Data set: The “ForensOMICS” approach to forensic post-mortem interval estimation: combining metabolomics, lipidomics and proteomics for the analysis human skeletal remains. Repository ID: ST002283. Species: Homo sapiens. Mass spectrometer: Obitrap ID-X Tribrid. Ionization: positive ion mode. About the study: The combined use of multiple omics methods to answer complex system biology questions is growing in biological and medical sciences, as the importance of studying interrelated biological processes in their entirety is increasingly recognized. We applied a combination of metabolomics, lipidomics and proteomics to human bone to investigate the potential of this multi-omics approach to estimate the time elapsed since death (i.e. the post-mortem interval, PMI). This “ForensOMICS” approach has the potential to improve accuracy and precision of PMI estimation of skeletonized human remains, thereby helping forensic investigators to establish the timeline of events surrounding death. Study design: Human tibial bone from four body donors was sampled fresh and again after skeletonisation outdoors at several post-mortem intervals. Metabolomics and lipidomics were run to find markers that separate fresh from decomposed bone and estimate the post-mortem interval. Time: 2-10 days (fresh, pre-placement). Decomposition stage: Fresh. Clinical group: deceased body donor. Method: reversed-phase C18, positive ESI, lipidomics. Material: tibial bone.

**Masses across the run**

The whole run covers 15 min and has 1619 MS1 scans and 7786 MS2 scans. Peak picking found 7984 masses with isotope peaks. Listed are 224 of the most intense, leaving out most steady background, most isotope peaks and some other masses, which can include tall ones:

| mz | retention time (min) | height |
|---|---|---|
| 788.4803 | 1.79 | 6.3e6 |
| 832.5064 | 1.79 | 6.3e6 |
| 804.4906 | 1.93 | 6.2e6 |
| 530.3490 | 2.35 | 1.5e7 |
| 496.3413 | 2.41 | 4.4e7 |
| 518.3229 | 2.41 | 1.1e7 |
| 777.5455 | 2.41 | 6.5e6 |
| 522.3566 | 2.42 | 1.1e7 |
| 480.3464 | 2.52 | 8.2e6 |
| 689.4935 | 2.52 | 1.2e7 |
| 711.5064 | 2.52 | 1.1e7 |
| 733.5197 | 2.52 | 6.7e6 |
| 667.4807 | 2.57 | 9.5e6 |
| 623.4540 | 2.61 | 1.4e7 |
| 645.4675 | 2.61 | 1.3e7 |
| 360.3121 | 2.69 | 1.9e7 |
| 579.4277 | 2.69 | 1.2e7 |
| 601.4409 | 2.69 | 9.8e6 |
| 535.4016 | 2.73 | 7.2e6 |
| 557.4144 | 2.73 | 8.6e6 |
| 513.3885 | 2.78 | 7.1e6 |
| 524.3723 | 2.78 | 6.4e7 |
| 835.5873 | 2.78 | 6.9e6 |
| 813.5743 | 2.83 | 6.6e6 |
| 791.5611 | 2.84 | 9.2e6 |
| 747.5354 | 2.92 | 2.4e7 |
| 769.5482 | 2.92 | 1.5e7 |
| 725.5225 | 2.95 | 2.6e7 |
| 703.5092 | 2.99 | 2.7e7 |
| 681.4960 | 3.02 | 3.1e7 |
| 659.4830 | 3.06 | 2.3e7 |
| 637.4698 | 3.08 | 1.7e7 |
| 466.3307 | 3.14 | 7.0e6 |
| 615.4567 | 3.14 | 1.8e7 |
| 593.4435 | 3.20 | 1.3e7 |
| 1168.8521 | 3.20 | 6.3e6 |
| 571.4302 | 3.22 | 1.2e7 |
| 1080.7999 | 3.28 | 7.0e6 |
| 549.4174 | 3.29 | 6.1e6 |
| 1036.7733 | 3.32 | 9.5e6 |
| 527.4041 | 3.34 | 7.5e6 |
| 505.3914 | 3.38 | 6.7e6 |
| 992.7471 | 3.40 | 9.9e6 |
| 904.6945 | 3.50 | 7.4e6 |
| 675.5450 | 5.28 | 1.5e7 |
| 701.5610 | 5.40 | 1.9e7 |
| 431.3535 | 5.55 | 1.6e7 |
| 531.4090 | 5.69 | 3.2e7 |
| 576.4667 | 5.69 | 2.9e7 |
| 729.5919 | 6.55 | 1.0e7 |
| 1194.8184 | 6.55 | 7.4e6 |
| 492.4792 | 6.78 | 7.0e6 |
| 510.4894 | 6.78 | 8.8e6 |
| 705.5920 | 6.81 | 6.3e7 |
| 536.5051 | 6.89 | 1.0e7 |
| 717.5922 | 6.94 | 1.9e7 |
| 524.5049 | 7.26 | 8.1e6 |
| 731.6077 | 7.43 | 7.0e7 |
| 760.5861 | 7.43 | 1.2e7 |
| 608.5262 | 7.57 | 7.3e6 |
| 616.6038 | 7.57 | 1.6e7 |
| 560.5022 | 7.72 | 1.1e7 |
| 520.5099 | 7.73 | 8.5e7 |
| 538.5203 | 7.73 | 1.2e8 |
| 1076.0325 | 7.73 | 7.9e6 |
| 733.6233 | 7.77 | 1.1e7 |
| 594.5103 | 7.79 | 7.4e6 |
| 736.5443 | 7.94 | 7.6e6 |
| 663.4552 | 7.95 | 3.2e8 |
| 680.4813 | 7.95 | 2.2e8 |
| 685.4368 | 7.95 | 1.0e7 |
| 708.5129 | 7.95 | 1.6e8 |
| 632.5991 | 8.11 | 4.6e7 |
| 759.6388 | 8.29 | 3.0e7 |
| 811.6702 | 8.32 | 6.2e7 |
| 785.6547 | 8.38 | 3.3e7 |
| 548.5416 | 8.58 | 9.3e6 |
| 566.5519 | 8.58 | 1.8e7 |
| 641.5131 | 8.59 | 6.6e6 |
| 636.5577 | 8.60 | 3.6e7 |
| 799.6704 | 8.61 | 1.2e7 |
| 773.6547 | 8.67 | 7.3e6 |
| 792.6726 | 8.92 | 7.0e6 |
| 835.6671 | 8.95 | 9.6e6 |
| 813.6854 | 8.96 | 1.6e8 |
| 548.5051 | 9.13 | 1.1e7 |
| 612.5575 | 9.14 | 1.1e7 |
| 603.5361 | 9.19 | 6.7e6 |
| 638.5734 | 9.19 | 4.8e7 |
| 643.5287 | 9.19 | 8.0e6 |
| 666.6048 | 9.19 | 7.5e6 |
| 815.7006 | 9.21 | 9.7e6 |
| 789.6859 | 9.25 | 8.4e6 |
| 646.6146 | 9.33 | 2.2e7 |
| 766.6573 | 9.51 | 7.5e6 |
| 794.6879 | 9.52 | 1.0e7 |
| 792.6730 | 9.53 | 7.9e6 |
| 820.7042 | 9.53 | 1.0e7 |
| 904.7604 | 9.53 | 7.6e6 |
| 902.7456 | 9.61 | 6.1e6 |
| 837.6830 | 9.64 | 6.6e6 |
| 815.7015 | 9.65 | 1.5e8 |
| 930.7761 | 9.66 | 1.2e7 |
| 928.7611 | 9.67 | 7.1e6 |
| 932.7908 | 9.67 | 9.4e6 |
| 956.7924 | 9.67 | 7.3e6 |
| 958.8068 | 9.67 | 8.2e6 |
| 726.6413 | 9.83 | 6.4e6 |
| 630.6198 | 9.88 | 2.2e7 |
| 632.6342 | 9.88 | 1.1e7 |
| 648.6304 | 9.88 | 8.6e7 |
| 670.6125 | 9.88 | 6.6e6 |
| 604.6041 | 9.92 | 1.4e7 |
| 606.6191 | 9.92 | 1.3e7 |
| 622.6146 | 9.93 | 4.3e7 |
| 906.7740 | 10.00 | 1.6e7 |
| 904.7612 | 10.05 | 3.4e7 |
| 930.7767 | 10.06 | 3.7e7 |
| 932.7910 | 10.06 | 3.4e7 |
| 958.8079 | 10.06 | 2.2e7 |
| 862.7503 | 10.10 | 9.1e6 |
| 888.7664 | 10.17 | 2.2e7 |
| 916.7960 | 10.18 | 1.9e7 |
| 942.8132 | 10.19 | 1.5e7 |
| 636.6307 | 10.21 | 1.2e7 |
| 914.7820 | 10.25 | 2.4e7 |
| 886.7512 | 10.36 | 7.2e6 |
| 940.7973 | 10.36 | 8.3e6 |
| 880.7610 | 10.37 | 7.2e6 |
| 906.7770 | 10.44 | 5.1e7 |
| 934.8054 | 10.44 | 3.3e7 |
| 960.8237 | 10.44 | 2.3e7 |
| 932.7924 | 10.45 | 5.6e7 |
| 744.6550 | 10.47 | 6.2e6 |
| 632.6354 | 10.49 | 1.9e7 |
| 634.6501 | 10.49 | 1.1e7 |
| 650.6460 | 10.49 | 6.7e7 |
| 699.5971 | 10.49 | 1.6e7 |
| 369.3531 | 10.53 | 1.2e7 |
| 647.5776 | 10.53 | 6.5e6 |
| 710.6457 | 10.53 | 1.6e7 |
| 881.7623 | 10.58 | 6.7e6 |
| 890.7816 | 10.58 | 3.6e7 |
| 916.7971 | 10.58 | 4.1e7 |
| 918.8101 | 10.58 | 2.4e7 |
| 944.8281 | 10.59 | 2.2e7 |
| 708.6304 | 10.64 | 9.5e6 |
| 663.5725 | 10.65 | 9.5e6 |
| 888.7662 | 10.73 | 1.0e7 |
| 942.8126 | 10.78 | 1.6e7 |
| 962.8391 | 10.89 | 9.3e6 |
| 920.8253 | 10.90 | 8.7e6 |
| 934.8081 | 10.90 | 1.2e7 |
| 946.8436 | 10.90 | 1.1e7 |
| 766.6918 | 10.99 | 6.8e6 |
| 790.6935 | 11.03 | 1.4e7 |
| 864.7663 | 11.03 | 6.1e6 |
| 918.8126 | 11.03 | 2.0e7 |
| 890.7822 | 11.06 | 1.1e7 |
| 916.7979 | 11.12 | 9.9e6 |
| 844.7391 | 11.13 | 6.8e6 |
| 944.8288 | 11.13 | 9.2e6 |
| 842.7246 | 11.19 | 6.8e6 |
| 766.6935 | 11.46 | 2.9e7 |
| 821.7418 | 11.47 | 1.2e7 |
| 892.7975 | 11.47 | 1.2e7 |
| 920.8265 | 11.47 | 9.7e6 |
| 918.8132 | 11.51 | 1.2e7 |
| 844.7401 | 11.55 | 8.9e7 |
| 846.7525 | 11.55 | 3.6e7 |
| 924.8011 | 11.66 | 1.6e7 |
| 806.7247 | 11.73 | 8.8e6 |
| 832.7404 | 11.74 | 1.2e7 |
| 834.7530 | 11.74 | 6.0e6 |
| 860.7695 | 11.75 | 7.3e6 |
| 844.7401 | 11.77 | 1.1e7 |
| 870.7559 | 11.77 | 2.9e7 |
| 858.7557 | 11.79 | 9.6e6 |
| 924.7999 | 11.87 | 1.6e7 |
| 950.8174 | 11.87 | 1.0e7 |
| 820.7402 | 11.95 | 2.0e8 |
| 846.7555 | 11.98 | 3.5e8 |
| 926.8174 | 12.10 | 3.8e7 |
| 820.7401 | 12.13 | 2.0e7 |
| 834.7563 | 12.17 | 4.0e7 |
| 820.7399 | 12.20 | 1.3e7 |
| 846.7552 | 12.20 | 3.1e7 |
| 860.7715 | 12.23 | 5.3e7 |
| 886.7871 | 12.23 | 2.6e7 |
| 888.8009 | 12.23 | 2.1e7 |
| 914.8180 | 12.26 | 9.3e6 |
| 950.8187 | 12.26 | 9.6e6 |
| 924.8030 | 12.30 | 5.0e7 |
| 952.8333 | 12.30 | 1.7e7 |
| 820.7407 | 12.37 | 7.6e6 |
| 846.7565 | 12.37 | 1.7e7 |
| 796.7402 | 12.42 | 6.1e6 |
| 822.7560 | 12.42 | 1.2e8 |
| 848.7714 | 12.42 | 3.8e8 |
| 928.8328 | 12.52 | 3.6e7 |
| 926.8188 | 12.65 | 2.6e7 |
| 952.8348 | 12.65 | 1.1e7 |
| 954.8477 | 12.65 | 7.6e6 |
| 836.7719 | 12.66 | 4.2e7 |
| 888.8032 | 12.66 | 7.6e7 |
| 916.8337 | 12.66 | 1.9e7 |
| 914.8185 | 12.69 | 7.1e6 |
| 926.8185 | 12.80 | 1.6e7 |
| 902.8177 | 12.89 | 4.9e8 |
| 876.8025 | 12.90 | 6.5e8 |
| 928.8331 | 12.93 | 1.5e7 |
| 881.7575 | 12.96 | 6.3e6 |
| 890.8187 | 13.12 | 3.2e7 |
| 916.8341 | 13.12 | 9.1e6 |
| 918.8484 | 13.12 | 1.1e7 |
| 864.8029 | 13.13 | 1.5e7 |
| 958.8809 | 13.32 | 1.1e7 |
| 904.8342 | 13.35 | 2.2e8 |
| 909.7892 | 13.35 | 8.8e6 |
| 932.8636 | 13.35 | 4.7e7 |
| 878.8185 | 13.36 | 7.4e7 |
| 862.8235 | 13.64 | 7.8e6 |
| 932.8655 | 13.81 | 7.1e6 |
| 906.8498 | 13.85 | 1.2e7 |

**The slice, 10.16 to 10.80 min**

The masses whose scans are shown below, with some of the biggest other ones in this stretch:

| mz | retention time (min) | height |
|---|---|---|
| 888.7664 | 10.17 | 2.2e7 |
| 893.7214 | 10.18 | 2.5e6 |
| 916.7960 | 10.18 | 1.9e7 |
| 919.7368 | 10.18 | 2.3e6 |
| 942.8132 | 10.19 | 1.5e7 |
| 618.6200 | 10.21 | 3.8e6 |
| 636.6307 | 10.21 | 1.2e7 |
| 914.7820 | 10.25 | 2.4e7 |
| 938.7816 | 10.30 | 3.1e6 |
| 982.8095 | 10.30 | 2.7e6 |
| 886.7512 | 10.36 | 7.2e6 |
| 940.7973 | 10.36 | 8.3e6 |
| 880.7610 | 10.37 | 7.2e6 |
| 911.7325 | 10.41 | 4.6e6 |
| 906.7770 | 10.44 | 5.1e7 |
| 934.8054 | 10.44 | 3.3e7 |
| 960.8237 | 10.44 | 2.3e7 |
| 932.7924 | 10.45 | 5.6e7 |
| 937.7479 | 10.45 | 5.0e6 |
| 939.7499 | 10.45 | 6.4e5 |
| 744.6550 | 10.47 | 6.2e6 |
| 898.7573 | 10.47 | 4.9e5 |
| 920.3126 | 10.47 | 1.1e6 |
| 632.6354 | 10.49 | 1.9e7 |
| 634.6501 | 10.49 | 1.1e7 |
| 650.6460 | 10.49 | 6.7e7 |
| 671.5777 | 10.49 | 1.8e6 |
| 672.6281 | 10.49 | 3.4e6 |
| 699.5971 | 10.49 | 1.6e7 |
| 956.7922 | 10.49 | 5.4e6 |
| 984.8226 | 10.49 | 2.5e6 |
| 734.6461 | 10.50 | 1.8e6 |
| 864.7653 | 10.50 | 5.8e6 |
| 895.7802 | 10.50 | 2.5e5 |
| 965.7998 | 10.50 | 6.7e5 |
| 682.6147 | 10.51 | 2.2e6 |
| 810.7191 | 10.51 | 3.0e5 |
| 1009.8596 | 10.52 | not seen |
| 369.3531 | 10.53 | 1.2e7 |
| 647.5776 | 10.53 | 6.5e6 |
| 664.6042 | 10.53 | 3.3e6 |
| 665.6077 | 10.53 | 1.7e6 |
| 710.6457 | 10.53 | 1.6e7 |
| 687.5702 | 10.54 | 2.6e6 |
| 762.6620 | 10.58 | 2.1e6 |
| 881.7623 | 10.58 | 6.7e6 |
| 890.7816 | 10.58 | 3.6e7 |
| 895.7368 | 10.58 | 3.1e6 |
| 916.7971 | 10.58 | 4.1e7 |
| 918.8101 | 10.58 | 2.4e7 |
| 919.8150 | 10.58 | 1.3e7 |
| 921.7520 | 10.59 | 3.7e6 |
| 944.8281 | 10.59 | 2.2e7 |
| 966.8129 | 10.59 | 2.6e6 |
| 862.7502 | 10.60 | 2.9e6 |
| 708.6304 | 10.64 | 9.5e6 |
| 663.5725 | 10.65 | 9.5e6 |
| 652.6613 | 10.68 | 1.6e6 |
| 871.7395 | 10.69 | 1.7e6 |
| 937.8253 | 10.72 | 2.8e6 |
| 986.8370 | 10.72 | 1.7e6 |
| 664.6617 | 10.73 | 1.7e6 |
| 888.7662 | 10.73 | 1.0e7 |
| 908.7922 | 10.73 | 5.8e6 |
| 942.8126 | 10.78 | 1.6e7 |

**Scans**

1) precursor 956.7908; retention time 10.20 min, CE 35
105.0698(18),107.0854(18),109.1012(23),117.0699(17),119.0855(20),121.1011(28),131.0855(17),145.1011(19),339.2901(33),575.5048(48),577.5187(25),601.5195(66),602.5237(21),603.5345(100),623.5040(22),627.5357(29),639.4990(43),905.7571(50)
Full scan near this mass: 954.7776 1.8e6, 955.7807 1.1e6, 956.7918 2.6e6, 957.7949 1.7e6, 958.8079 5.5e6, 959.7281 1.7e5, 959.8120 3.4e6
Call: Assigned product ions: 603.5345 C39H71O4+, 601.5195 C39H69O4+. Likely formula C59H102O8 ([M+NH4]+, ion C59H106NO8+). Confidence 0.72.

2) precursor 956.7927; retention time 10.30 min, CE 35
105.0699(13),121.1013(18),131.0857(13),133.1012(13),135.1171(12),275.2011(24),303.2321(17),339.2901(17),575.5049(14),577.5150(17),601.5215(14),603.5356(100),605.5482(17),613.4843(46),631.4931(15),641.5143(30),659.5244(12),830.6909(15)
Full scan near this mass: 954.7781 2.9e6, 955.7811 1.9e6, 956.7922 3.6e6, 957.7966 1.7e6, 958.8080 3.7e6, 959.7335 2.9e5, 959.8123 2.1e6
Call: Best ion formula, uncertain: C57H107NNaO8+. This ion alone may not settle the call. Confidence 0.75.

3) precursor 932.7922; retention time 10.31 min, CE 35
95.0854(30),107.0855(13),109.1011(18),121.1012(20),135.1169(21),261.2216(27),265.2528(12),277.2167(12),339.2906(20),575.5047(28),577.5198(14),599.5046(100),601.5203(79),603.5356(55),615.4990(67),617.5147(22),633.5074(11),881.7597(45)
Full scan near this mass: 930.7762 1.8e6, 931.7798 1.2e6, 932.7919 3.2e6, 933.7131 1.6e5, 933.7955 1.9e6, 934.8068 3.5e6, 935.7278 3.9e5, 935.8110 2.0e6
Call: Fragment formulas: 615.4990 C39H67O5+, 603.5356 C39H71O4+, 601.5203 C39H69O4+, 599.5046 C39H67O4+, 575.5047 C37H67O4+, 95.0854 C7H11+. Likely formula C57H102O8 ([M+NH4]+, ion C57H106NO8+). Confidence 0.95. Class: Glycerolipids.

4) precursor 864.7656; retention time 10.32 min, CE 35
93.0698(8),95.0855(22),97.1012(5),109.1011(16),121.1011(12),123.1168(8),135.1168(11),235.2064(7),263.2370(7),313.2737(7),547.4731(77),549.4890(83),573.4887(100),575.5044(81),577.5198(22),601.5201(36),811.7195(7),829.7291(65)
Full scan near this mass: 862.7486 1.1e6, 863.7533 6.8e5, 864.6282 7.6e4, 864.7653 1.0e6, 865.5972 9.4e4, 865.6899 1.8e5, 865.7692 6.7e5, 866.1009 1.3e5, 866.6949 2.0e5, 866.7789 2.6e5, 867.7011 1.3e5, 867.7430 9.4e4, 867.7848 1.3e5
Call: The ion is C53H102NO7+. Confidence 0.96. Class: Glycerolipids.

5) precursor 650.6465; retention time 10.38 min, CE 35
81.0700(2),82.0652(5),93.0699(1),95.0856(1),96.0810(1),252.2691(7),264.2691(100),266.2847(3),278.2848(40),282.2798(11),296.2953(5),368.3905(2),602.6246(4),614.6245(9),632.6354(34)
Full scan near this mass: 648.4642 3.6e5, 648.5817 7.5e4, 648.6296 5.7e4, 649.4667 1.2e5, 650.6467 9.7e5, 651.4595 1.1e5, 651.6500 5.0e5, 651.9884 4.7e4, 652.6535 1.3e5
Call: Cer 42:1;O2, C42H83NO3, [M+H]+; ceramide by its class-specific fragments. Sum composition; the individual chains are not resolved.

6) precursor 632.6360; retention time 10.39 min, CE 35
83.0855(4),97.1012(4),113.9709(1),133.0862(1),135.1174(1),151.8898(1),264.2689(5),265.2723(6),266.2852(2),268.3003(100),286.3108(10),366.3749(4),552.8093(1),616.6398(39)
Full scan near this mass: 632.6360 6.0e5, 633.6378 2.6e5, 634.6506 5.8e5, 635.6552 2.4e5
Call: Comes out with scan 5, which has this ion among its fragments, so it may be a piece formed before the scan. Without that clue: The ion is C42H82NO2+. Confidence 0.98. Class: Sphingolipids. This ion alone may not settle the call.

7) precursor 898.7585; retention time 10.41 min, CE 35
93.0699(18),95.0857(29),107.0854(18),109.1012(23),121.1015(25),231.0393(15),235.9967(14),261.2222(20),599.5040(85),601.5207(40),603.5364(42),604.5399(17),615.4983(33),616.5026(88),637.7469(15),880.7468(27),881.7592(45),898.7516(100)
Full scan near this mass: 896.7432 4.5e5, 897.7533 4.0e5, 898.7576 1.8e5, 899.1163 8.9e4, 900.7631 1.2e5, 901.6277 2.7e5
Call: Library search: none. No formula scored well. Mass differences fit H2O to 880.7468. Fragments with one fitting formula: 121.1015 C9H13+, 109.1012 C8H13+, 107.0854 C8H11+, 95.0857 C7H11+, 93.0699 C7H9+.

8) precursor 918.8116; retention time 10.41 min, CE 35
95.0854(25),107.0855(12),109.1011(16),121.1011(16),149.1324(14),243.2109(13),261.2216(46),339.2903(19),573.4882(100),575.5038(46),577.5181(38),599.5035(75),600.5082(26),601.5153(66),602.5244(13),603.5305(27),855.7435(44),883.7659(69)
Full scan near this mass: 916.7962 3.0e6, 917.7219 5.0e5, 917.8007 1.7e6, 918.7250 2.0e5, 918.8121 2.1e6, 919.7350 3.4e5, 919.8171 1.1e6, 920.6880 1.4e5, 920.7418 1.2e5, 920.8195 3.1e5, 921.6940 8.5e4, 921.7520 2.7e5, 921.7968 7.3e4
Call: Peaks explained: 855.7435 C55H99O6+, 577.5181 C37H69O4+, 575.5038 C37H67O4+, 573.4882 C37H65O4+, 261.2216 C18H29O+, 95.0854 C7H11+. Likely formula C57H104O7 ([M+NH4]+, ion C57H108NO7+). Confidence 0.85.

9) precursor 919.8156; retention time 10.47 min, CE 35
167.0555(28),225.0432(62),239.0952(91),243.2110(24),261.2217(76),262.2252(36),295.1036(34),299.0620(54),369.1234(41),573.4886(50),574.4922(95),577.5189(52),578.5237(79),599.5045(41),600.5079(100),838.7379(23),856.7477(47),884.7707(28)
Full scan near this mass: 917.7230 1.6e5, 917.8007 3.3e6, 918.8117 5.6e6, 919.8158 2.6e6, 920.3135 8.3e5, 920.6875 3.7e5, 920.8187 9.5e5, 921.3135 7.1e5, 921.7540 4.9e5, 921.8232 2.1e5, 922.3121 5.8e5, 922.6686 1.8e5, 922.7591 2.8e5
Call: Best ion formula, uncertain: C57H108NO7+. What was isolated is the M+1 isotope of that ion.

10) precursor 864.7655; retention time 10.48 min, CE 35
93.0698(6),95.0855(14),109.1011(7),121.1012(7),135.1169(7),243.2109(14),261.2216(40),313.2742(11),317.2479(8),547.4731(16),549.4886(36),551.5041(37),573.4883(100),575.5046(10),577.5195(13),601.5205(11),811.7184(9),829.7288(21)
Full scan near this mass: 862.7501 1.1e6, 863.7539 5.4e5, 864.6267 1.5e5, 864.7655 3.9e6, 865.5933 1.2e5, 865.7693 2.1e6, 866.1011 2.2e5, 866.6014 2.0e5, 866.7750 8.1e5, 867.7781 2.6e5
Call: Fragments: 551.5041 C35H67O4+, 261.2216 C18H29O+. The ion is C53H102NO7+. Confidence 0.94. Class: Glycerolipids.

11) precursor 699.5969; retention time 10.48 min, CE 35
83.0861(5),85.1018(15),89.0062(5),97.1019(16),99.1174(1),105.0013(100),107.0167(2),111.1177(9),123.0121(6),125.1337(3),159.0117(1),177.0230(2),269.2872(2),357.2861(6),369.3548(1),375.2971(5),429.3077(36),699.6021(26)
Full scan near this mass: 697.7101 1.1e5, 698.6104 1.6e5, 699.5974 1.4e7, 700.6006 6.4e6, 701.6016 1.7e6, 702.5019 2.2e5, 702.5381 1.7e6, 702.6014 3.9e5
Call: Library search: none. No formula scored well. Fragments with one fitting formula: 85.1018 C6H13+, 83.0861 C6H11+.

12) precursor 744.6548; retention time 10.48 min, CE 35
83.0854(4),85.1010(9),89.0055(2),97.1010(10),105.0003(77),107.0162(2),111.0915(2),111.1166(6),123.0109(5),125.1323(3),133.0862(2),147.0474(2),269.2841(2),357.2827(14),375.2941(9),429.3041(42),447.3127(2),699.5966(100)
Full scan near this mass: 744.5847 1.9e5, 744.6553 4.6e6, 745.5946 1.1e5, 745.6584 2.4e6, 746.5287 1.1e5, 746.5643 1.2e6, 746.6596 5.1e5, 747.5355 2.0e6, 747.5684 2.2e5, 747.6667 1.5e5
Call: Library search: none. Ranked ion formulas (unconfirmed): C44H90NO5S+, score 0.29. Mass differences fit C2H7N to 699.5966. Fragments with one fitting formula: 111.1166 C8H15+, 97.1010 C7H13+, 85.1010 C6H13+.

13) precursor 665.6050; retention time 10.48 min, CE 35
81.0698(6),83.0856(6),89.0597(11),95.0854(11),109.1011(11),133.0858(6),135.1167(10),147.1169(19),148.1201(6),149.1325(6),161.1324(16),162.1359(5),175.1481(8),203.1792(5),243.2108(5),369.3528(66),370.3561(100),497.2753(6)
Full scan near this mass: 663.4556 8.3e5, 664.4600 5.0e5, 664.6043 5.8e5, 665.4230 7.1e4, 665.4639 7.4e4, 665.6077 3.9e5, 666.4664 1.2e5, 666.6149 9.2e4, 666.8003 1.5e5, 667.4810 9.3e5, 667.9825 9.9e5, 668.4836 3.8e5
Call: Best ion formula, uncertain: C45H78NO2+. Confidence 0.86. Class: Steroids and steroid derivatives. What was isolated is the M+1 isotope of that ion.

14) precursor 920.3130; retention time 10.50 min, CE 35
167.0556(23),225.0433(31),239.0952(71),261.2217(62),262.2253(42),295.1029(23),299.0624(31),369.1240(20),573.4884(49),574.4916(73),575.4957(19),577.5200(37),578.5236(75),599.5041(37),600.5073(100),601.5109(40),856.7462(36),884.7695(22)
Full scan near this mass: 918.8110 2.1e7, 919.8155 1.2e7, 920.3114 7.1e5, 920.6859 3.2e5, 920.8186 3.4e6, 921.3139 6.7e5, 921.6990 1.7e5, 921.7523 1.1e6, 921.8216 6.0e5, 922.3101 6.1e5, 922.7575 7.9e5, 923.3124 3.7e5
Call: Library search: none. No formula scored well. The spectrum may be mixed.

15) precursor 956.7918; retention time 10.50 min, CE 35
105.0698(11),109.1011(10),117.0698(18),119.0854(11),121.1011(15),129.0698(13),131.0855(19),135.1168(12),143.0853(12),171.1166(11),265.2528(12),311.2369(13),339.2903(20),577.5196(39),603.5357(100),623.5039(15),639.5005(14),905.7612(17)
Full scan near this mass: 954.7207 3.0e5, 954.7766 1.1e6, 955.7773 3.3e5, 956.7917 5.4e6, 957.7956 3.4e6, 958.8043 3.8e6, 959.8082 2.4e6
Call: Best ion formula, uncertain: C59H106NO8+. A better scan would help confirm this. Confidence 0.72.

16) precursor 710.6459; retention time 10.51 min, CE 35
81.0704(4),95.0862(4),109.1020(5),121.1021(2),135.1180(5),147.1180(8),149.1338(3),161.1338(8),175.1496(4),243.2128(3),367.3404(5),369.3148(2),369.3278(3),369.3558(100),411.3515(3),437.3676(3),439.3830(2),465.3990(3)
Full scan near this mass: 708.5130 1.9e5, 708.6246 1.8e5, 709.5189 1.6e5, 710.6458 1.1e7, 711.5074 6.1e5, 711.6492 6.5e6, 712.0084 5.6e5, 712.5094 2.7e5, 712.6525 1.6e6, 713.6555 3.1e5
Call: Best ion formula, uncertain: C47H84NO3+. This spectrum alone may not be enough to confirm it. Much of the strong signal is not assigned to this ion.

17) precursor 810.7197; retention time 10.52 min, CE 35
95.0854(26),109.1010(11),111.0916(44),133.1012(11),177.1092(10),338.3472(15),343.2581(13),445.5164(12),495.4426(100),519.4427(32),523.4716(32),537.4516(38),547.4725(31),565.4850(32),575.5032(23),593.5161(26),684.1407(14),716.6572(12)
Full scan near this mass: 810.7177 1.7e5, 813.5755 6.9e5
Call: Best ion formula, uncertain: C49H96NO7+.

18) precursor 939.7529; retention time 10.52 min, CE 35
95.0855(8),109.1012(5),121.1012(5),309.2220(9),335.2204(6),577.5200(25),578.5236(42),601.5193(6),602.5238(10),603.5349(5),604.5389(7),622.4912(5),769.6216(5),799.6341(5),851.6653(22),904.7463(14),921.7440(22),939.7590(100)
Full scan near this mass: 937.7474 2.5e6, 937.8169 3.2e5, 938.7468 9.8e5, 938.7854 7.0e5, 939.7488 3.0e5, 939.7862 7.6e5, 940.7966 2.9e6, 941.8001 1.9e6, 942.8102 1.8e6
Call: Best ion formula, uncertain: C57H102NaO8+. The spectrum may be mixed.

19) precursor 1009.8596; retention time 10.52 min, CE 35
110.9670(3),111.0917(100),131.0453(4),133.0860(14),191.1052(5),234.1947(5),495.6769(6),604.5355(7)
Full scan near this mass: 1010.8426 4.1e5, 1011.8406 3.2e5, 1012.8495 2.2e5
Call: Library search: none. No formula scored well. Fragments with one fitting formula: 111.0917 C6H11N2+.

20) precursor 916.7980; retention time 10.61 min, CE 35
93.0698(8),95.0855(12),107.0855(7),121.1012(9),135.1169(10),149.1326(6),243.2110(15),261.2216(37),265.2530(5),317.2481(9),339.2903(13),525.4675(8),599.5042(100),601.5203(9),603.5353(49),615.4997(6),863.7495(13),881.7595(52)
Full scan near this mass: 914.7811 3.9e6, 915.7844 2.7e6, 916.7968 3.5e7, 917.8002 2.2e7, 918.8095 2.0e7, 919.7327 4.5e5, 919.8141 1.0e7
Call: Fragments: 881.7595 C57H101O6+, 863.7495 C57H99O5+, 599.5042 C39H67O4+, 339.2903 C21H39O3+, 261.2216 C18H29O+, 243.2110 C18H27+. C57H102O7, [M+NH4]+: TG 54:4;O or an isomer (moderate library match). Only the total of carbons and double bonds is known.

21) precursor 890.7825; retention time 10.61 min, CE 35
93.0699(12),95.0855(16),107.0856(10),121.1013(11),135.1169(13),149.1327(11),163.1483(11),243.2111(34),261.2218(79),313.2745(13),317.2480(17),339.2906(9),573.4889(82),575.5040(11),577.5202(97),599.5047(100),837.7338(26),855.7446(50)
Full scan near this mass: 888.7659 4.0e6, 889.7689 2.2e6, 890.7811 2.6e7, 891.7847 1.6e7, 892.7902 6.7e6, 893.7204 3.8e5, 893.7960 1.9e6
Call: The ion is C55H104NO7+. Confidence 0.96. Class: Glycerolipids.

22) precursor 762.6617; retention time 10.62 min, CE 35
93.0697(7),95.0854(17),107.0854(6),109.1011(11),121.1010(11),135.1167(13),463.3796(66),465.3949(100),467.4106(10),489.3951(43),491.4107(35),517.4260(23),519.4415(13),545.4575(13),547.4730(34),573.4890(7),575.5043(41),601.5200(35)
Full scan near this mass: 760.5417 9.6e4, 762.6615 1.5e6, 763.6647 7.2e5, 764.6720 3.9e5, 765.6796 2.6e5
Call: Fragment formulas: 575.5043 C37H67O4+, 489.3951 C31H53O4+, 465.3949 C29H53O4+, 463.3796 C29H51O4+. [M+NH4]+ of TG 44:3, C47H84O6 (rule-based lipid annotation).

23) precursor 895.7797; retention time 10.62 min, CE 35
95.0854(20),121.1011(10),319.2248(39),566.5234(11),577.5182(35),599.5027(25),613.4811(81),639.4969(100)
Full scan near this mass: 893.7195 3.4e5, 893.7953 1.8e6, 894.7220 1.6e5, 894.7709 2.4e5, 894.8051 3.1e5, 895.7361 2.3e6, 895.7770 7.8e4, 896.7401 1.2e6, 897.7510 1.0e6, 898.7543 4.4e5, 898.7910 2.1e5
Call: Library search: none. No formula scored well. Fragments with one fitting formula: 121.1011 C9H13+, 95.0854 C7H11+. The spectrum may be mixed.

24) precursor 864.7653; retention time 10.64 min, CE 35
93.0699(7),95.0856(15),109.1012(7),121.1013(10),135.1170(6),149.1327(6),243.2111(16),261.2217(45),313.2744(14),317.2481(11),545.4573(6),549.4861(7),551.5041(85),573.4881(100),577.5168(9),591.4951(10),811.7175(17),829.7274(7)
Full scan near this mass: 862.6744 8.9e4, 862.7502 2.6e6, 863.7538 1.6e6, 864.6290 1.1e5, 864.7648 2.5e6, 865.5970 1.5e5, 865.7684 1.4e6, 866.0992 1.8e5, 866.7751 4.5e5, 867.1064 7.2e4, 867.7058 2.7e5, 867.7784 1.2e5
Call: The ion is C53H102NO7+. Confidence 0.94. Class: Glycerolipids.

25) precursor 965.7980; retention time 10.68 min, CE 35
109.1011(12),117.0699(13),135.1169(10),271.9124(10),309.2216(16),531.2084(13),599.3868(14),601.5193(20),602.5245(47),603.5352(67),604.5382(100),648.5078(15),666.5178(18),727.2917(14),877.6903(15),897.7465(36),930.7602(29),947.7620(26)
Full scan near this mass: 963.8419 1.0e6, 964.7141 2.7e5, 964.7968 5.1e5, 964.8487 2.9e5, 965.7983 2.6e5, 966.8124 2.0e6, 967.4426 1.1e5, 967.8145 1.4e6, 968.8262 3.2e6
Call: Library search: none. No formula scored well. Mass differences fit H2O + NH3 to 930.7602. Fragments with one fitting formula: 135.1169 C10H15+, 117.0699 C9H9+, 109.1011 C8H13+.

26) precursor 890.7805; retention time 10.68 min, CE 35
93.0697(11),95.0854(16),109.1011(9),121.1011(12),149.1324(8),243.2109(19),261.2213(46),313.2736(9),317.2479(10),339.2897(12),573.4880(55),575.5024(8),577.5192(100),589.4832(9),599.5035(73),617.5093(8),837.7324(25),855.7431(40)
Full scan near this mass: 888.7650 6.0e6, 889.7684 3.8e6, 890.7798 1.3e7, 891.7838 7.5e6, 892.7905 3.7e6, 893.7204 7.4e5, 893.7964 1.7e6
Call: Likely formula C55H100O7 ([M+NH4]+, ion C55H104NO7+). Confidence 0.96. Class: Glycerolipids.

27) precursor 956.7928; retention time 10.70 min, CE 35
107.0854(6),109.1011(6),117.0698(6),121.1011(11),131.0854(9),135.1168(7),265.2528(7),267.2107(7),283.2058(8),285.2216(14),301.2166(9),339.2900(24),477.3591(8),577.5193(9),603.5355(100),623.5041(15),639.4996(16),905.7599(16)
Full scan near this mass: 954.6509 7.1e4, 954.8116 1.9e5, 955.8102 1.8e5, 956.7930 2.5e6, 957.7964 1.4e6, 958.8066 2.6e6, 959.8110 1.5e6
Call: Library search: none. No formula scored well. Fragments with one fitting formula: 135.1168 C10H15+, 131.0854 C10H11+, 121.1011 C9H13+, 117.0698 C9H9+, 109.1011 C8H13+.

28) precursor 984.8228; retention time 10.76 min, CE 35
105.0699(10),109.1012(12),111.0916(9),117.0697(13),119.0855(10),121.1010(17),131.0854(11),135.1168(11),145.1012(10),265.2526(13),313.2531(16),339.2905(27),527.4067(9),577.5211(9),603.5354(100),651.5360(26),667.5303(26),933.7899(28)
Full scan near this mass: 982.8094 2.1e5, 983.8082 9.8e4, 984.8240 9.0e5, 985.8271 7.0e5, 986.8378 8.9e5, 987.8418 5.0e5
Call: Best ion formula, uncertain: C59H111NNaO8+. This ion alone may not settle the call. Confidence 0.82.

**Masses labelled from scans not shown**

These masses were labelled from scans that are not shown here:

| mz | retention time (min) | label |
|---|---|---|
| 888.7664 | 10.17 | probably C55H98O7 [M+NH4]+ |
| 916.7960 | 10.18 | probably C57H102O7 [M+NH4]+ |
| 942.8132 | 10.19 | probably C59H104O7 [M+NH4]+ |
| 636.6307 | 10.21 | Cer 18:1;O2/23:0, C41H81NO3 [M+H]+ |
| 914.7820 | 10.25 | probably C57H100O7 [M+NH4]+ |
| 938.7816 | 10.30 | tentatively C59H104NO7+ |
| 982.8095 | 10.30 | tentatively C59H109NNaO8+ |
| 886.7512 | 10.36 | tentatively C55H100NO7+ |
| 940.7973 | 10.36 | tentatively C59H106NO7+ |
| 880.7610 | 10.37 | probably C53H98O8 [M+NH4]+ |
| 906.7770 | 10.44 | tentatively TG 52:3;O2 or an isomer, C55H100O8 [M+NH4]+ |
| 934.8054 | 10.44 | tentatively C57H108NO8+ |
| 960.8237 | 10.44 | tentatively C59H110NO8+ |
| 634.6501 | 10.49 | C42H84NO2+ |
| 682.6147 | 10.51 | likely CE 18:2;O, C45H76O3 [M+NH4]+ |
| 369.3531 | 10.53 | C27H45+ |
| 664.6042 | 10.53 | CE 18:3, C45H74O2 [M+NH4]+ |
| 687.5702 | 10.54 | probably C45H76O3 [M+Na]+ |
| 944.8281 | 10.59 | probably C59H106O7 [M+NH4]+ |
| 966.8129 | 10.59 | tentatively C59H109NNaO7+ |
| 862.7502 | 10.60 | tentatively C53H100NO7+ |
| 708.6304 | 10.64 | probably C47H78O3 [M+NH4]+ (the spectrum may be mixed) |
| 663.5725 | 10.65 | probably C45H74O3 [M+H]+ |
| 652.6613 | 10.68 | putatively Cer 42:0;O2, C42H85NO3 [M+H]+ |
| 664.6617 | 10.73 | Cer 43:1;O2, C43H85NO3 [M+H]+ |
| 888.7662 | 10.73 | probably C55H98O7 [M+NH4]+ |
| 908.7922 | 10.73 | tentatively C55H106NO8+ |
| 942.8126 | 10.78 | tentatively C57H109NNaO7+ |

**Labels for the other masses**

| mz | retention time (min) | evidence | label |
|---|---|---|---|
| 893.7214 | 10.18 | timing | probably [M+Na]+ of the molecule that gives 888.7664 (C55H98O7) |
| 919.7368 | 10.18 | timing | probably [M+Na]+ of the molecule that gives 914.7820 (C57H100O7) |
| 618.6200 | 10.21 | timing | probably [M+H-H2O]+ of the molecule that gives 636.6307 (Cer 18:1;O2/23:0) |
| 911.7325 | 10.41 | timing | probably [M+Na]+ of the molecule that gives 906.7770 (tentatively TG 52:3;O2 or an isomer) |
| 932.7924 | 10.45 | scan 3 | probably C57H102O8 [M+NH4]+ |
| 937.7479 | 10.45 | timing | probably [M+Na]+ of the molecule that gives 932.7924 (C57H102O8) |
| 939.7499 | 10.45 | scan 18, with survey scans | probably an isotope peak of 937.7479 |
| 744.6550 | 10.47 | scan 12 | unassigned |
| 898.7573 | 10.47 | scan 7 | unassigned |
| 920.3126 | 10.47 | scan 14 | unassigned |
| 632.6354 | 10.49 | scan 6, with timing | C42H82NO2+, probably an in-source fragment of the molecule that gives 650.6460 (Cer 42:1;O2) |
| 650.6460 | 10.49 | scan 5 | Cer 42:1;O2, C42H83NO3 [M+H]+ |
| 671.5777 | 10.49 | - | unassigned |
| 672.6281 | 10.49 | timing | probably [M+Na]+ of the molecule that gives 650.6460 (Cer 42:1;O2) |
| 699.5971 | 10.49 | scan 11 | unassigned |
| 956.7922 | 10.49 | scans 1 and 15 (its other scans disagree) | probably C59H102O8 [M+NH4]+ |
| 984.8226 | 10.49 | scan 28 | tentatively C59H111NNaO8+ |
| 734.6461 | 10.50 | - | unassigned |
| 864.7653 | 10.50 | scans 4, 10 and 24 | C53H102NO7+ |
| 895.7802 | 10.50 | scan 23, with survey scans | probably an isotope peak of 894.7740 |
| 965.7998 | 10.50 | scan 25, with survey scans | probably an isotope peak of 964.7976 |
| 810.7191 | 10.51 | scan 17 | tentatively C49H96NO7+ |
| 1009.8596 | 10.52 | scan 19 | unassigned |
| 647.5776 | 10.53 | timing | probably [M+H]+ of the molecule that gives 664.6042 (CE 18:3) |
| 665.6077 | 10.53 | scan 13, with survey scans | probably an isotope peak of 664.6042 |
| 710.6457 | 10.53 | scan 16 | tentatively C47H84NO3+ (the spectrum may be mixed) |
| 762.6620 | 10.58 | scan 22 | TG 44:3, C47H84O6 [M+NH4]+ |
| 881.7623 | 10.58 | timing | probably [M+H-H2O]+ of the molecule that gives 916.7971 (tentatively TG 54:4;O or an isomer) |
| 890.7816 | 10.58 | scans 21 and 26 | probably C55H100O7 [M+NH4]+ |
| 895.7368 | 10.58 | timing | probably [M+Na]+ of the molecule that gives 890.7816 (C55H100O7) |
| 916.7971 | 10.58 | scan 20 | tentatively TG 54:4;O or an isomer, C57H102O7 [M+NH4]+ |
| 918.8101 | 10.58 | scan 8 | probably C57H104O7 [M+NH4]+ |
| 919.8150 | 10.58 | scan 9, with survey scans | probably an isotope peak of 918.8101 |
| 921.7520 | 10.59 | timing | probably [M+Na]+ of the molecule that gives 916.7971 (tentatively TG 54:4;O or an isomer) |
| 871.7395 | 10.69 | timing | probably [M+H]+ of the molecule that gives 888.7662 (C55H98O7) |
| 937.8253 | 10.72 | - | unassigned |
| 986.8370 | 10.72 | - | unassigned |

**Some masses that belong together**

- At 10.17 min, 2 masses probably come from one molecule, C55H98O7: 888.7664 [M+NH4]+ and 893.7214 [M+Na]+.
- At 10.21 min, 2 masses probably come from one molecule, Cer 18:1;O2/23:0 (C41H81NO3): 636.6307 [M+H]+ and 618.6200 [M+H-H2O]+.
- At 10.25 min, 2 masses probably come from one molecule, C57H100O7: 914.7820 [M+NH4]+ and 919.7368 [M+Na]+.
- At 10.44 min, 2 masses probably come from one molecule, tentatively TG 52:3;O2 or an isomer (C55H100O8): 906.7770 [M+NH4]+ and 911.7325 [M+Na]+.
- At 10.45 min, 2 masses probably come from one molecule, C57H102O8: 932.7924 [M+NH4]+ and 937.7479 [M+Na]+.
- At 10.49 min, 3 masses probably come from one molecule, Cer 42:1;O2 (C42H83NO3): 650.6460 [M+H]+, 672.6281 [M+Na]+ and 632.6354 fragment.
- At 10.53 min, 2 masses probably come from one molecule, CE 18:3 (C45H74O2): 664.6042 [M+NH4]+ and 647.5776 [M+H]+.
- At 10.58 min, 3 masses probably come from one molecule, tentatively TG 54:4;O or an isomer (C57H102O7): 916.7971 [M+NH4]+, 921.7520 [M+Na]+ and 881.7623 [M+H-H2O]+.
- At 10.58 min, 2 masses probably come from one molecule, C55H100O7: 890.7816 [M+NH4]+ and 895.7368 [M+Na]+.
- At 10.73 min, 2 masses probably come from one molecule, C55H98O7: 888.7662 [M+NH4]+ and 871.7395 [M+H]+.